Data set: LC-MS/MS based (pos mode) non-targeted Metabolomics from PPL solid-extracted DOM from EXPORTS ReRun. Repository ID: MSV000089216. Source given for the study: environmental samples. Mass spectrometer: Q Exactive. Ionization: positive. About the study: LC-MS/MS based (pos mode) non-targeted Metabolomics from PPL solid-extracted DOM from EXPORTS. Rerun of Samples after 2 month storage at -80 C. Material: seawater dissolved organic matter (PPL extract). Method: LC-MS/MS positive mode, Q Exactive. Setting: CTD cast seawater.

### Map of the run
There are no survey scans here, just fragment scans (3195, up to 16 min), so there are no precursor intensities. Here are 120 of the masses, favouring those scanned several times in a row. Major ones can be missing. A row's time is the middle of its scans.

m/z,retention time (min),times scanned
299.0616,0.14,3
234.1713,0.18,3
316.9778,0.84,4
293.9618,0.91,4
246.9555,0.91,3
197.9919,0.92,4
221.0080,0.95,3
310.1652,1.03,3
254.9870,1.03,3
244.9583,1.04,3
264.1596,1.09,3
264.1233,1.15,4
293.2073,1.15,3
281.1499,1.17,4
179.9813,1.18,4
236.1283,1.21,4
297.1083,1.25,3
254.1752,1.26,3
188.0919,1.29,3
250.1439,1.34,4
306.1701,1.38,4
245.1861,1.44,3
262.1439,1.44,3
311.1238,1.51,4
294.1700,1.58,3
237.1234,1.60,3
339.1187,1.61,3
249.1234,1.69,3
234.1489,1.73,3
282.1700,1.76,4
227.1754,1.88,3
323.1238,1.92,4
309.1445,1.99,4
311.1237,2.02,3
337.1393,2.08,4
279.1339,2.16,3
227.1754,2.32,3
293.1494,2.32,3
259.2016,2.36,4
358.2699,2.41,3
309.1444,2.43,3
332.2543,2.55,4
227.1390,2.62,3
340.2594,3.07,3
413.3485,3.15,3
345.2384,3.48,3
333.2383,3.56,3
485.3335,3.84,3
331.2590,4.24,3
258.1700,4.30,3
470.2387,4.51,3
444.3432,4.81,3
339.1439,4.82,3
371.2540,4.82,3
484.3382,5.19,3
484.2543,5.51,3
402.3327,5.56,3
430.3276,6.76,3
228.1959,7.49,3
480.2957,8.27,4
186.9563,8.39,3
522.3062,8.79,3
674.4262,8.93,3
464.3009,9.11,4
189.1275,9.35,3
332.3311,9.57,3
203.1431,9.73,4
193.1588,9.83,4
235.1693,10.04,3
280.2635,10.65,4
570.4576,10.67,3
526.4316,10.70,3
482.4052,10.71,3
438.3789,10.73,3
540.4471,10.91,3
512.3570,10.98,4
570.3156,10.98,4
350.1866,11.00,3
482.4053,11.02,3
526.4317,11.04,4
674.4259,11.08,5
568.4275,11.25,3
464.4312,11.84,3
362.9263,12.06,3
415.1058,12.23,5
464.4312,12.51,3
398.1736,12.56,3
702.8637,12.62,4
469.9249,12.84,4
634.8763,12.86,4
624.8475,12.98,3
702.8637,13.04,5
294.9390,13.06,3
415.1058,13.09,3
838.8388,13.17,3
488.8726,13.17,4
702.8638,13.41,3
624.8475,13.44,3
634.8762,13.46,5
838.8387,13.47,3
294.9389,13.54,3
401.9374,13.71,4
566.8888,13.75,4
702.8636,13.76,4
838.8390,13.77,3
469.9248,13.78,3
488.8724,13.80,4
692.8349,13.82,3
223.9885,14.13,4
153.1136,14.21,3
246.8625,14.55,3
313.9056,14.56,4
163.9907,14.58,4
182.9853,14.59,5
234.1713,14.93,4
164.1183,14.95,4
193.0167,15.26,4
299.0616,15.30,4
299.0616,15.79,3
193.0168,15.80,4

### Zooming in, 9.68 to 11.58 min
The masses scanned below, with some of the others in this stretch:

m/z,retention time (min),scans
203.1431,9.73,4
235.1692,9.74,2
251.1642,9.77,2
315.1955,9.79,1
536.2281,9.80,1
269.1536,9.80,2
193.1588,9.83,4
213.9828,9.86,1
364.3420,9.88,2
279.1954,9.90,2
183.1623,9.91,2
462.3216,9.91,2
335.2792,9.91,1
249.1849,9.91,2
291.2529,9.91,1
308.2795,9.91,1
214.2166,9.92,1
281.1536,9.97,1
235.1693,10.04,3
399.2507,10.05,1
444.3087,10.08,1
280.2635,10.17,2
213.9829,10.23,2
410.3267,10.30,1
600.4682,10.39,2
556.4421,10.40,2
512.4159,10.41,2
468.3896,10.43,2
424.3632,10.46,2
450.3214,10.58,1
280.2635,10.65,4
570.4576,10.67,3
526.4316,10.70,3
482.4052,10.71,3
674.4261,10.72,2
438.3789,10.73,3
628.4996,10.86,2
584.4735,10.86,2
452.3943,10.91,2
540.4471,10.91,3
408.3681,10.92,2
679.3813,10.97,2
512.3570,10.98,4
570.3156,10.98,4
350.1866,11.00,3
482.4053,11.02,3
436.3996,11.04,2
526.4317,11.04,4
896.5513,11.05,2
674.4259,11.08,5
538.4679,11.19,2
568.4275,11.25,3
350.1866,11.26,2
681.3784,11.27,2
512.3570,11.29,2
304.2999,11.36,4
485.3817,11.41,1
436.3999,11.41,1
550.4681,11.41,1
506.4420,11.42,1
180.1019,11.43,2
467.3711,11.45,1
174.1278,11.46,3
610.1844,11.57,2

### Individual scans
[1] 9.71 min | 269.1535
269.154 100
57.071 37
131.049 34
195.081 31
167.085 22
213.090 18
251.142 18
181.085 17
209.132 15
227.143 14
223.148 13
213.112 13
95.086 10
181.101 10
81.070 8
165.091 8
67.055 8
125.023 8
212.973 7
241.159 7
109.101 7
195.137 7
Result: Ion formula C18H21O2+; adduct and structure open. Confidence 0.92.
Annotated peaks:
- 269.154 C18H21O2+ (precursor)
- 241.159 C17H21O+ (CO lost)
- 227.143 C16H19O+ (C2H2O lost)
- 195.081 C14H11O+ (C4H10O lost)
- 181.101 C14H13+ (C4H8O2 lost)
- 167.085 C13H11+ (C5H10O2 lost)
- 165.091 C10H13O2+ (C8H8 lost)
- 131.049 C9H7O+ (C9H14O lost)
- 109.101 C8H13+ (C10H8O2 lost)
- 95.086 C7H11+ (C11H10O2 lost)
- 81.070 C6H9+ (C12H12O2 lost)
- 67.055 C5H7+
- 57.071 C4H9+

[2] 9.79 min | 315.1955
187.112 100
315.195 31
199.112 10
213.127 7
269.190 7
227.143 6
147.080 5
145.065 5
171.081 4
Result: [M+H]+ of 1,4a-dimethyl-9-oxo-7-propan-2-yl-3,4,10,10a-tetrahydro-2H-phenanthrene-1-carboxylic acid (C20H26O3); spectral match. CC(C)c1ccc2c(c1)C(=O)CC1C(C)(C(=O)O)CCCC21C.
Annotated peaks:
- 315.195 C20H27O3+ (precursor)
- 269.190 C19H25O+ (CH2O2 lost)
- 227.143 C16H19O+ (C4H8O2 lost)
- 213.127 C15H17O+ (C5H10O2 lost)
- 199.112 C14H15O+ (C6H12O2 lost)
- 187.112 C13H15O+ (C7H12O2 lost)
- 171.081 C12H11O+ (C8H16O2 lost)
- 147.080 C10H11O+ (C10H16O2 lost)
- 145.065 C10H9O+ (C10H18O2 lost)

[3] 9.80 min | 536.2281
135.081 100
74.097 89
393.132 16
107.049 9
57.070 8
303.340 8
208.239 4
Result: By mass alone: 135.081 C9H11O+, 107.049 C7H7O+, 74.097 C4H12N+, 57.070 C4H9+. No formula scored well. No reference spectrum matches.

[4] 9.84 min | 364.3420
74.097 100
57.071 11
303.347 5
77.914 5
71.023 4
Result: Ion formula probably C20H46NO4+. Confidence 0.57.
Annotated peaks:
- 74.097 C4H12N+
- 57.071 C4H9+

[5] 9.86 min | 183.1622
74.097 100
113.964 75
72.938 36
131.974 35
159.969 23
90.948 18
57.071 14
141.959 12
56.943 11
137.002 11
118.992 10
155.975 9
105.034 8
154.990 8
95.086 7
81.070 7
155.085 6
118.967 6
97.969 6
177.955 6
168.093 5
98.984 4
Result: By mass alone: 74.097 C4H12N+. No formula scored well. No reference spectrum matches.

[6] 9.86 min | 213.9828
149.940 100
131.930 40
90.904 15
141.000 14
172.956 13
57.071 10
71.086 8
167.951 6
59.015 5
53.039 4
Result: Reads as inorganic or metal-containing ion. Confidence 0.80.

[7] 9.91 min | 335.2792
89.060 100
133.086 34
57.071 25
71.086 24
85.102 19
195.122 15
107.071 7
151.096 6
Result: Tentatively 2-[2-[2-(2-decoxyethoxy)ethoxy]ethoxy]ethanol, CCCCCCCCCCOCCOCCOCCOCCO or a related isomer (C18H38O5, [M+H]+). Confidence 0.69.
Annotated peaks:
- 195.122 C8H19O5+ (C10H20 lost)
- 151.096 C6H15O4+ (C12H24O lost)
- 107.071 C4H11O3+
- 85.102 C6H13+
- 71.086 C5H11+
- 57.071 C4H9+

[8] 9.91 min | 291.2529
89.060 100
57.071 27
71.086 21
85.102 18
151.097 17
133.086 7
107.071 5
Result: Tentatively 2-[2-(2-decoxyethoxy)ethoxy]ethanol, CCCCCCCCCCOCCOCCOCCO or a related isomer (C16H34O4, [M+H]+). Confidence 0.68.
Annotated peaks:
- 151.097 C6H15O4+ (C10H20 lost)
- 107.071 C4H11O3+ (C12H24O lost)
- 85.102 C6H13+
- 71.086 C5H11+
- 57.071 C4H9+

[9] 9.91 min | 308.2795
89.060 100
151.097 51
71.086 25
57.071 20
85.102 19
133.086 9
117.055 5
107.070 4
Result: Comes out with scan 8, and the two masses fit one molecule, C16H34O4, as [M+H]+ there and [M+NH4]+ here. That would make the ion C16H38NO4+.
Chance of each structure for C16H34O4 [M+NH4]+:
- 2-[2-(2-decoxyethoxy)ethoxy]ethanol, CCCCCCCCCCOCCOCCOCCO, p=49%
- 2-[2-[2-(8-methylnonoxy)ethoxy]ethoxy]ethanol, CC(C)CCCCCCCOCCOCCOCCO, p=14%
- 2-[2-[2-(3-methylnonoxy)ethoxy]ethoxy]ethanol, CCCCCCC(C)CCOCCOCCOCCO, p=6%
- 2-[2-[2-(7-methylnonoxy)ethoxy]ethoxy]ethanol, CCC(C)CCCCCCOCCOCCOCCO, p=4%
- other, p=27%
Annotated peaks:
- 151.097 C6H15O4+ (C10H23N lost)
- 117.055 C5H9O3+
- 107.070 C4H11O3+
- 85.102 C6H13+
- 71.086 C5H11+
- 57.071 C4H9+

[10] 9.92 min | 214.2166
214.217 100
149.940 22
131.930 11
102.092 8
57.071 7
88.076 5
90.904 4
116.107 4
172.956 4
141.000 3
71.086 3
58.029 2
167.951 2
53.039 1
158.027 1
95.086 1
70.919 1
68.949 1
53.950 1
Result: C13H28NO+; most likely C13H27NO as [M+H]+. No structure assigned.

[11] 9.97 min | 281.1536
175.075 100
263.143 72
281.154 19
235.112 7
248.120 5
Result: C19H21O2+; most likely C19H20O2 as [M+H]+. No structure assigned. Confidence 0.84.
Annotated peaks:
- 281.154 C19H21O2+ (precursor)
- 263.143 C19H19O+ (H2O lost)
- 235.112 C17H15O+ (C2H6O lost)
- 175.075 C11H11O2+ (C8H10 lost)

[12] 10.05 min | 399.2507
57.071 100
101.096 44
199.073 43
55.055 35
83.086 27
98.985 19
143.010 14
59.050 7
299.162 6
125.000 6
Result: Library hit: Tri(butoxyethyl)phosphate; C18H39O7P; [M+H]+; CCCCOCCOP(=O)(OCCOCCCC)OCCOCCCC.
Annotated peaks:
- 299.162 C12H28O6P+ (C6H12O lost)
- 199.073 C6H16O5P+
- 143.010 C2H8O5P+
- 125.000 C2H6O4P+
- 101.096 C6H13O+
- 98.985 H4O4P+
- 83.086 C6H11+
- 59.050 C3H7O+
- 57.071 C4H9+
- 55.055 C4H7+

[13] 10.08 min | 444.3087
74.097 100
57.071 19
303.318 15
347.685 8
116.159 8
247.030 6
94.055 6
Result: By mass alone: 74.097 C4H12N+, 57.071 C4H9+. No formula scored well. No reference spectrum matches.

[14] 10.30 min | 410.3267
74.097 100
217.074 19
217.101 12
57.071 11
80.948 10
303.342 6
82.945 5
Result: Ion formula probably C24H44NO4+. Confidence 0.57.
Annotated peaks:
- 74.097 C4H12N+
- 57.071 C4H9+

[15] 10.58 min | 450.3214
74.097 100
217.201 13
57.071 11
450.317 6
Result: Formula candidates: C26H44NO5+ 0.65. Assuming C26H44NO5+: fragments: 74.097 C4H12N+, 57.071 C4H9+. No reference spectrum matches.

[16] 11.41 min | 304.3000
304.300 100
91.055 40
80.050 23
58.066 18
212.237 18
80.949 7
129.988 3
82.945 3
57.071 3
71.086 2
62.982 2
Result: Likely Benzododecinium, CCCCCCCCCCCC[N+](C)(C)Cc1ccccc1 or a close isomer (C21H38N, [M]+). Confidence 0.71.
Annotated peaks:
- 304.300 C21H38N+ (precursor)
- 212.237 C14H30N+ (C7H8 lost)
- 91.055 C7H7+
- 80.050 C5H6N+
- 71.086 C5H11+
- 58.066 C3H8N+
- 57.071 C4H9+

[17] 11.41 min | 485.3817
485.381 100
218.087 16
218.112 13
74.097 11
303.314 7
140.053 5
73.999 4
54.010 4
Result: Ion formula C26H54NaO6+; adduct and structure open. This ion alone may not settle the call.

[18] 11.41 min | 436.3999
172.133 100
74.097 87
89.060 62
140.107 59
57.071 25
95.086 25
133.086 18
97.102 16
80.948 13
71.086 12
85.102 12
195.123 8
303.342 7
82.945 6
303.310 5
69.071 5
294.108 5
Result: Ion formula probably C24H54NO5+. Confidence 0.81.
Annotated peaks:
- 195.123 C8H19O5+
- 172.133 C9H18NO2+
- 97.102 C7H13+
- 95.086 C7H11+
- 85.102 C6H13+
- 71.086 C5H11+
- 69.071 C5H9+
- 57.071 C4H9+

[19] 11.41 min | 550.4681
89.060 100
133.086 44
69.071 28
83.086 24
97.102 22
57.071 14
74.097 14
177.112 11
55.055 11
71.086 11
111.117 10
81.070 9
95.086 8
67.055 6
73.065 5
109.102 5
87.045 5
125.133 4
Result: Tentatively CCCCCCCCC=CCCCCCCCCOCCOCCOCCOCCOCCOCCO or a related isomer (C30H60O7, [M+NH4]+). Confidence 0.63.
Annotated peaks:
- 125.133 C9H17+
- 111.117 C8H15+
- 109.102 C8H13+
- 97.102 C7H13+
- 95.086 C7H11+
- 87.045 C4H7O2+
- 83.086 C6H11+
- 81.070 C6H9+
- 73.065 C4H9O+
- 71.086 C5H11+
- 69.071 C5H9+
- 67.055 C5H7+
- 57.071 C4H9+
- 55.055 C4H7+

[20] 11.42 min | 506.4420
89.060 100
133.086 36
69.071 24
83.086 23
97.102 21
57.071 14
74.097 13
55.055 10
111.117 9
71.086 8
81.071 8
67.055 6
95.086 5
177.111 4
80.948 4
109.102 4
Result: Tentatively CCCCCCCCC=CCCCCCCCCOCCOCCOCCOCCOCCO or a related isomer (C28H56O6, [M+NH4]+). Confidence 0.60.
Annotated peaks:
- 111.117 C8H15+
- 109.102 C8H13+
- 97.102 C7H13+
- 95.086 C7H11+
- 83.086 C6H11+
- 81.071 C6H9+
- 71.086 C5H11+
- 69.071 C5H9+
- 67.055 C5H7+
- 57.071 C4H9+
- 55.055 C4H7+

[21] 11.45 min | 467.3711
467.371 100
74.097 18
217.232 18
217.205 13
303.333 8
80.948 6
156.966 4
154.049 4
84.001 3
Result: Ion formula C26H52NaO5+; adduct and structure open. This ion alone may not settle the call.

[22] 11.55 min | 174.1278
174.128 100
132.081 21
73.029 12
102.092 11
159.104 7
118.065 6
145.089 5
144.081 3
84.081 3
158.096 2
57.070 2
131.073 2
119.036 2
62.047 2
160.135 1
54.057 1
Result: [M+H]+ of C12H15N, probably 2,2,4-Trimethyl-1,2-dihydroquinoline, CC1=CC(C)(C)Nc2ccccc21. Confidence 0.75. Likely class: Quinolines and derivatives.
Chance of each structure for C12H15N [M+H]+:
- 2,2,4-Trimethyl-1,2-dihydroquinoline, CC1=CC(C)(C)Nc2ccccc21, p=75%
- other, p=25%
Annotated peaks:
- 174.128 C12H16N+ (precursor)
- 159.104 C11H13N+•
- 158.096 C11H12N+ (CH4 lost)
- 145.089 C10H11N+•
- 144.081 C10H10N+ (C2H6 lost)
- 132.081 C9H10N+ (C3H6 lost)
- 118.065 C8H8N+ (C4H8 lost)
- 84.081 C5H10N+ (C7H6 lost)
- 57.070 C4H9+ (C8H7N lost)

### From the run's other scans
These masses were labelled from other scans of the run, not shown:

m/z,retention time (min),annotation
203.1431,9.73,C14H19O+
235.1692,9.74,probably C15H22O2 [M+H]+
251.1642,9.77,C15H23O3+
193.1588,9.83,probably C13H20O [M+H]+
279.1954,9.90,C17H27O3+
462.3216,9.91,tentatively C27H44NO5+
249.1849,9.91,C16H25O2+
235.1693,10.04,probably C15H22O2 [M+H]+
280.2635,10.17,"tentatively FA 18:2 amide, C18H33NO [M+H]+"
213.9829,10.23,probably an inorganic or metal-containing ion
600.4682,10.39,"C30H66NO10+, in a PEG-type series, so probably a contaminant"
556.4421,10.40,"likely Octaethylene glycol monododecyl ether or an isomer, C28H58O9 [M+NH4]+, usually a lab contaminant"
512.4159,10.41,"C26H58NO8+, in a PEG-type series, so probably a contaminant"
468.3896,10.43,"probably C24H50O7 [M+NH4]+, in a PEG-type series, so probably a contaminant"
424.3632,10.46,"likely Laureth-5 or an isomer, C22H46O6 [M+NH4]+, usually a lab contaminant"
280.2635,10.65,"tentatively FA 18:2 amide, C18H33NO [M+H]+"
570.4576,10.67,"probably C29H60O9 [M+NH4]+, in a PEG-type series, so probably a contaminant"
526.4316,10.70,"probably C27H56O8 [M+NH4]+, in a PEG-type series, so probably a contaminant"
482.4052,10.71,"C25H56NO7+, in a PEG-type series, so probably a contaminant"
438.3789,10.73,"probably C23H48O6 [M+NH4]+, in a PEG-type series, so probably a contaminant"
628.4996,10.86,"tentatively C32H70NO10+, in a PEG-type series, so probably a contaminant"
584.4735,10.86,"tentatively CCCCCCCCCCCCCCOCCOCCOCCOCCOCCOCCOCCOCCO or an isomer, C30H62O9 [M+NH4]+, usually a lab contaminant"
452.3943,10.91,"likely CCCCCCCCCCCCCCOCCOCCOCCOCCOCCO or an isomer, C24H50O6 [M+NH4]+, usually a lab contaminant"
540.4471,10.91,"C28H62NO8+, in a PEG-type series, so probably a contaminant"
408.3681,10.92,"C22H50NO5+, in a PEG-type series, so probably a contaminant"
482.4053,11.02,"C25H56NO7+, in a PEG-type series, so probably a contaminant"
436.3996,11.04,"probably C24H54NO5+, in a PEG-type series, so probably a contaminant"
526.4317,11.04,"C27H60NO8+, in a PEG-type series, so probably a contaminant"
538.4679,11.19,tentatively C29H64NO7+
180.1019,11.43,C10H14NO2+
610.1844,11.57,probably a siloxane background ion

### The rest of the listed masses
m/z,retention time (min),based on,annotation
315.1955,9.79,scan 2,"putatively 1,4a-dimethyl-9-oxo-7-propan-2-yl-3,4,10,10a-tetrahydro-2H-phenanthrene-1-carboxylic acid, C20H26O3 [M+H]+"
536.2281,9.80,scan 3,no label
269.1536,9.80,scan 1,C18H21O2+
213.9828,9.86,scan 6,probably an inorganic or metal-containing ion
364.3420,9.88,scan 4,tentatively C20H46NO4+
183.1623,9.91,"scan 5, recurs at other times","no label (perhaps background, or a peak's tail)"
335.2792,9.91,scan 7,"tentatively 2-[2-[2-(2-decoxyethoxy)ethoxy]ethoxy]ethanol or an isomer, C18H38O5 [M+H]+, usually a lab contaminant"
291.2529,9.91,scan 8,"tentatively 2-[2-(2-decoxyethoxy)ethoxy]ethanol or an isomer, C16H34O4 [M+H]+, usually a lab contaminant"
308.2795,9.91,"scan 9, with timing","probably [M+NH4]+ of the molecule that gives 291.2529 (tentatively 2-[2-(2-decoxyethoxy)ethoxy]ethanol or an isomer), usually a lab contaminant"
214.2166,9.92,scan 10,probably C13H27NO [M+H]+
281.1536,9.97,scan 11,probably C19H20O2 [M+H]+
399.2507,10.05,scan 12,"putatively Tri(butoxyethyl)phosphate, C18H39O7P [M+H]+, usually a lab contaminant"
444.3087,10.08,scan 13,no label
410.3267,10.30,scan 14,tentatively C24H44NO4+
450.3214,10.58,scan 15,no label
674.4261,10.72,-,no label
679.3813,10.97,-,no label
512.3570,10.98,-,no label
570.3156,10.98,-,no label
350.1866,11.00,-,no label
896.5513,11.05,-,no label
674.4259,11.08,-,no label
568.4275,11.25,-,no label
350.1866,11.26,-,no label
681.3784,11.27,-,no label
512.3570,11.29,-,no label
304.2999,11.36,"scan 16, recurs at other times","likely Benzododecinium or an isomer, C21H38N [M]+, usually a lab contaminant (perhaps background, or a peak's tail)"
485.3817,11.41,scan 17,probably C26H54NaO6+
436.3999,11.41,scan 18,"tentatively C24H54NO5+, in a PEG-type series, so probably a contaminant"
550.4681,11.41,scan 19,"tentatively CCCCCCCCC=CCCCCCCCCOCCOCCOCCOCCOCCOCCO or an isomer, C30H60O7 [M+NH4]+, usually a lab contaminant"
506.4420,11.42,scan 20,"tentatively CCCCCCCCC=CCCCCCCCCOCCOCCOCCOCCOCCO or an isomer, C28H56O6 [M+NH4]+, usually a lab contaminant"
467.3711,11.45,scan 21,probably C26H52NaO5+
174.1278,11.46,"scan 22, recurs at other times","likely 2,2,4-Trimethyl-1,2-dihydroquinoline, C12H15N [M+H]+, usually a lab contaminant (perhaps background, or a peak's tail)"

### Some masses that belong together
- At 9.91 min, 2 masses probably come from one molecule, tentatively 2-[2-(2-decoxyethoxy)ethoxy]ethanol or an isomer (C16H34O4), usually a lab contaminant: 291.2529 [M+H]+ and 308.2795 [M+NH4]+.